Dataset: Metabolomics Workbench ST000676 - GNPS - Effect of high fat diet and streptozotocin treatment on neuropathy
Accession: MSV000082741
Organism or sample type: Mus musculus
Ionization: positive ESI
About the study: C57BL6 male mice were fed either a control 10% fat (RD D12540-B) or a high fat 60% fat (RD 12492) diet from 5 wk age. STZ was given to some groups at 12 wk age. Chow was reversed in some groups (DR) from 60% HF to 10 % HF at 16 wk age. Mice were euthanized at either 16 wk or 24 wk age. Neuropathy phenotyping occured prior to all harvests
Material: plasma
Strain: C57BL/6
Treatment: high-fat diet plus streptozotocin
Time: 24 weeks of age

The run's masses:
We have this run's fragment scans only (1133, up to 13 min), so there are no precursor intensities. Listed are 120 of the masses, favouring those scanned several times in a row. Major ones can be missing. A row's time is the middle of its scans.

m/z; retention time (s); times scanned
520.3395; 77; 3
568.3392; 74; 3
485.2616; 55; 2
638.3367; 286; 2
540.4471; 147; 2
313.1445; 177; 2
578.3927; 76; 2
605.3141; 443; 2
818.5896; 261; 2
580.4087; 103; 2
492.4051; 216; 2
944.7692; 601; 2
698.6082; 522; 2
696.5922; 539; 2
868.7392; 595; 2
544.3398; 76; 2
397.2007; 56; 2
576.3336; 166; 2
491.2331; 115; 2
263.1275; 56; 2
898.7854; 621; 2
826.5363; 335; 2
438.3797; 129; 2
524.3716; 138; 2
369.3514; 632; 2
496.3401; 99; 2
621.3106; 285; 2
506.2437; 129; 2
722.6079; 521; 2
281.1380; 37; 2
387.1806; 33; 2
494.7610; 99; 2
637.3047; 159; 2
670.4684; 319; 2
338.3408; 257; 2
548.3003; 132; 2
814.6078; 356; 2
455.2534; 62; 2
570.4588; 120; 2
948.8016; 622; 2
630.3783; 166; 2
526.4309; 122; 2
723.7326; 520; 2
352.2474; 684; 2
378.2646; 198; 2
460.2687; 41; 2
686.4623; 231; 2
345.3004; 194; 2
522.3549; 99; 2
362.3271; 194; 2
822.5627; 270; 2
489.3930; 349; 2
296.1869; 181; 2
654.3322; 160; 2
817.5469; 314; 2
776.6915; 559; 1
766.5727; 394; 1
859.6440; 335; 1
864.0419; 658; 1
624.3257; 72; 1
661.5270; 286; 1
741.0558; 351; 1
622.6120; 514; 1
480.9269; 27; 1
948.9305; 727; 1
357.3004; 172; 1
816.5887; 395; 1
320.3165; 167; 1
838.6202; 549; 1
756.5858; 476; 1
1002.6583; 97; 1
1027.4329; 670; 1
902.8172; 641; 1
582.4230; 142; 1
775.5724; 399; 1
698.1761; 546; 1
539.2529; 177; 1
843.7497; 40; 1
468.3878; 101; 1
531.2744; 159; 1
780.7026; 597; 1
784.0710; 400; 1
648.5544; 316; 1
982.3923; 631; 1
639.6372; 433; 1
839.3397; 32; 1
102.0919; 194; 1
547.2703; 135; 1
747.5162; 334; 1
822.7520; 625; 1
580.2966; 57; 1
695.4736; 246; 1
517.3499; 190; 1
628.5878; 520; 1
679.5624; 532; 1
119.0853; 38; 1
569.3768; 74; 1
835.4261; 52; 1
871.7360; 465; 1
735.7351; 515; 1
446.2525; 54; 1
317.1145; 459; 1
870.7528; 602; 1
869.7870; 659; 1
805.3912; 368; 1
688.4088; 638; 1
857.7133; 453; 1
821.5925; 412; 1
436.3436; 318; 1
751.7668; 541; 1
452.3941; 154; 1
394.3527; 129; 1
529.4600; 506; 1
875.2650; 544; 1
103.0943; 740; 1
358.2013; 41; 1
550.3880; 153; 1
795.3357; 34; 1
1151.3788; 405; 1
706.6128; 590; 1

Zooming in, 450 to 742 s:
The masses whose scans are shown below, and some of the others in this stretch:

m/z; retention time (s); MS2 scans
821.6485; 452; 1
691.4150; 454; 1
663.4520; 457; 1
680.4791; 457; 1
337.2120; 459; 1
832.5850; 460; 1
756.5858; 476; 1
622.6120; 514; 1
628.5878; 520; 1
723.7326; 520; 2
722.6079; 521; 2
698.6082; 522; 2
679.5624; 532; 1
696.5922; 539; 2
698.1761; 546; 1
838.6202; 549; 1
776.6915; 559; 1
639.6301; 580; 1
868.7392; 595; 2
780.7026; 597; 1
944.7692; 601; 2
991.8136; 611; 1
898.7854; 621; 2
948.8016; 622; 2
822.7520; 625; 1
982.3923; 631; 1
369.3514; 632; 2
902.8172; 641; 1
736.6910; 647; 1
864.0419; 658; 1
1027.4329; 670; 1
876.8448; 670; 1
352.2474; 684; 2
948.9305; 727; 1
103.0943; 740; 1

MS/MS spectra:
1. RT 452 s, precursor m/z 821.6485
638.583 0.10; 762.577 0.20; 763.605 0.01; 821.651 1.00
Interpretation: Probably SM 41:2;O2, C46H91N2O6P, as [M+Na]+.
Fragment ions: 821.651 precursor | 762.577 C43H82NNaO6P+ (C3H9N lost)

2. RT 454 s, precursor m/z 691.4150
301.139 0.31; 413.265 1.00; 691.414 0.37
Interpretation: Best ion formula, uncertain: C40H60NaO8+. A better scan would help confirm this.
Fragment ions: 691.414 precursor | 301.139 C16H22NaO4+

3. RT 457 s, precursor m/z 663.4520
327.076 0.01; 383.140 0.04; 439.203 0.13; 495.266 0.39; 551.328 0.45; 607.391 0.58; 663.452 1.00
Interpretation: C42H63O4P, seen as [M+H]+. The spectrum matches Tris(2,4-di-tert-butylphenyl)phosphate, CC(C)(C)c1ccc(OP(=O)(Oc2ccc(C(C)(C)C)cc2C(C)(C)C)Oc2ccc(C(C)(C)C)cc2C(C)(C)C)c(C(C)(C)C)c1 (MSI level 2).
Fragment ions: 663.452 precursor | 607.391 C38H56O4P+ (C4H8 lost) | 551.328 C34H48O4P+ | 495.266 C30H40O4P+ | 439.203 C26H32O4P+ | 383.140 C22H24O4P+

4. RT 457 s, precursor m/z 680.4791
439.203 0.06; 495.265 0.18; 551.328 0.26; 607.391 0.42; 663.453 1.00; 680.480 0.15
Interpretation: Comes out with scan 3, and together they fit one molecule, C42H63O4P, as [M+H]+ there and [M+NH4]+ here. [M+NH4]+ of C42H63O4P; best candidate, uncertain: Tris(2,4-di-tert-butylphenyl)phosphate, CC(C)(C)c1ccc(OP(=O)(Oc2ccc(C(C)(C)C)cc2C(C)(C)C)Oc2ccc(C(C)(C)C)cc2C(C)(C)C)c(C(C)(C)C)c1.
Candidates for C42H63O4P [M+NH4]+, with the chance of each: Tris(2,4-di-tert-butylphenyl)phosphate, CC(C)(C)c1ccc(OP(=O)(Oc2ccc(C(C)(C)C)cc2C(C)(C)C)Oc2ccc(C(C)(C)C)cc2C(C)(C)C)c(C(C)(C)C)c1, p=61% | tris(3,5-ditert-butylphenyl) phosphate, CC(C)(C)c1cc(OP(=O)(Oc2cc(C(C)(C)C)cc(C(C)(C)C)c2)Oc2cc(C(C)(C)C)cc(C(C)(C)C)c2)cc(C(C)(C)C)c1, p=4% | something else, p=35%
Fragment ions: 680.480 precursor | 663.453 C42H64O4P+ (NH3 lost) | 607.391 C38H56O4P+ (C4H11N lost) | 551.328 C34H48O4P+ | 495.265 C30H40O4P+ | 439.203 C26H32O4P+

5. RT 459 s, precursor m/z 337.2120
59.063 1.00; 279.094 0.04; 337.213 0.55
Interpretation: Best ion formula, uncertain: C18H29N2O4+. Much of the strong signal is not assigned to this ion.

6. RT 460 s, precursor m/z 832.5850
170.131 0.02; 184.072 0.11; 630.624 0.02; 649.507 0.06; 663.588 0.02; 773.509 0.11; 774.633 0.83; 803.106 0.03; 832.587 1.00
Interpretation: Best ion formula, uncertain: C48H83NO8P+.

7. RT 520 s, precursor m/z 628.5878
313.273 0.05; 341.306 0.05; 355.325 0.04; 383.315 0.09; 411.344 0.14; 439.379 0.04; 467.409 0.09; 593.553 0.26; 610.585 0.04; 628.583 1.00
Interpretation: Mass differences fit H2O + NH3 to 593.553. Formula candidates: C38H78NO5+, score 0.24. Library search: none.

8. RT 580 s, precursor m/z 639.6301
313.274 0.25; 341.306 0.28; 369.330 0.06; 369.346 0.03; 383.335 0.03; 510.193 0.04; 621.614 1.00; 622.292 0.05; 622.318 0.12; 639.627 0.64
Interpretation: Formula candidates: C41H83O4+, score 0.73. Top candidate: [M+H]+ of C41H82O4. If C41H83O4+: peaks explained: 621.614 C41H81O3+, 341.306 C21H41O3+, 313.274 C19H37O3+. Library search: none.

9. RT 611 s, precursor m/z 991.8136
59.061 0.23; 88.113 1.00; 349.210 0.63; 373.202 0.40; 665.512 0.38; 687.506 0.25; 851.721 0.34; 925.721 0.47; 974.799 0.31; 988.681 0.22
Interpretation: Small ions: 88.113 C5H14N+, 59.061 C2H7N2+. No formula scored well. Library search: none.

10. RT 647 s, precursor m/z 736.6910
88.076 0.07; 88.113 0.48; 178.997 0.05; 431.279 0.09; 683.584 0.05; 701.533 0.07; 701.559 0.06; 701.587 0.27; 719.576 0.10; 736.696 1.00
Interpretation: Best ion formula, uncertain: C50H90NO2+. A better scan would help confirm this.

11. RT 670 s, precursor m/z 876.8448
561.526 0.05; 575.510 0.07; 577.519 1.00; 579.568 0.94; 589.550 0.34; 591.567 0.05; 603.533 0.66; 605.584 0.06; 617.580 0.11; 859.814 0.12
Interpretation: Likely formula C56H106O5 ([M+NH4]+, ion C56H110NO5+).
Fragment ions: 859.814 C56H107O5+ (NH3 lost) | 605.584 C40H77O3+ | 591.567 C39H75O3+ | 579.568 C38H75O3+ | 577.519 C37H69O4+ | 561.526 C37H69O3+

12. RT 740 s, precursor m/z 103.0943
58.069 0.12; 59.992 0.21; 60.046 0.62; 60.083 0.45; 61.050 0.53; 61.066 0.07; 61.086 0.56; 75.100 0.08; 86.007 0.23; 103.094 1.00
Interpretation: Best ion formula, uncertain: C5H12NO+. The selected precursor is its M+1 isotope peak.

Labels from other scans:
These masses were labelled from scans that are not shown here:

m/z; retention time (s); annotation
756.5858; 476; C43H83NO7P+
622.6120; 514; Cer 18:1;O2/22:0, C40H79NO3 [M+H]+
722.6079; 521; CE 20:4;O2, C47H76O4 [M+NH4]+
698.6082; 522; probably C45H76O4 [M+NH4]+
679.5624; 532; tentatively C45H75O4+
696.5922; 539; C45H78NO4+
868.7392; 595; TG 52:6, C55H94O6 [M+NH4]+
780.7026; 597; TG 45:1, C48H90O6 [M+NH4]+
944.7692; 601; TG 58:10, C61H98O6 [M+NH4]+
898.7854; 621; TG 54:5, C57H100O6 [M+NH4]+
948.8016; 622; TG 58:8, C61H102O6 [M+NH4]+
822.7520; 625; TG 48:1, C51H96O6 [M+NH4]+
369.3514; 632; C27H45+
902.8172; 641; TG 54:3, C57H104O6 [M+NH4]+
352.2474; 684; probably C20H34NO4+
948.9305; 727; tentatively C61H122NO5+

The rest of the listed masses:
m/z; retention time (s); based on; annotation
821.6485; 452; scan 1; likely SM 41:2;O2, C46H91N2O6P [M+Na]+
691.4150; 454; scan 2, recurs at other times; tentatively C40H60NaO8+ (perhaps background, or a peak's tail)
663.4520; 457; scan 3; putatively Tris(2,4-di-tert-butylphenyl)phosphate, C42H63O4P [M+H]+, usually a lab contaminant
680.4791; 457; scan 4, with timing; probably [M+NH4]+ of the molecule that gives 663.4520 (putatively Tris(2,4-di-tert-butylphenyl)phosphate), usually a lab contaminant
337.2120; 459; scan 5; tentatively C18H29N2O4+ (the spectrum may be mixed)
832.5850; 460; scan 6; tentatively C48H83NO8P+
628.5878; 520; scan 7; unassigned
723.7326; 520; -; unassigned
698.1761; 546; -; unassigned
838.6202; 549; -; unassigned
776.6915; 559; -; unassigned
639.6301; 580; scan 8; unassigned
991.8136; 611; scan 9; unassigned
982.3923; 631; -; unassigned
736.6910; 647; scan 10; tentatively C50H90NO2+
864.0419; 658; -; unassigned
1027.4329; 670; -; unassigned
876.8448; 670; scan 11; probably C56H106O5 [M+NH4]+
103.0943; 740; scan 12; perhaps an isotope peak of C5H12NO+

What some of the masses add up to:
- At 457 s, 2 masses probably come from one molecule, putatively Tris(2,4-di-tert-butylphenyl)phosphate (C42H63O4P), usually a lab contaminant: 663.4520 [M+H]+ and 680.4791 [M+NH4]+.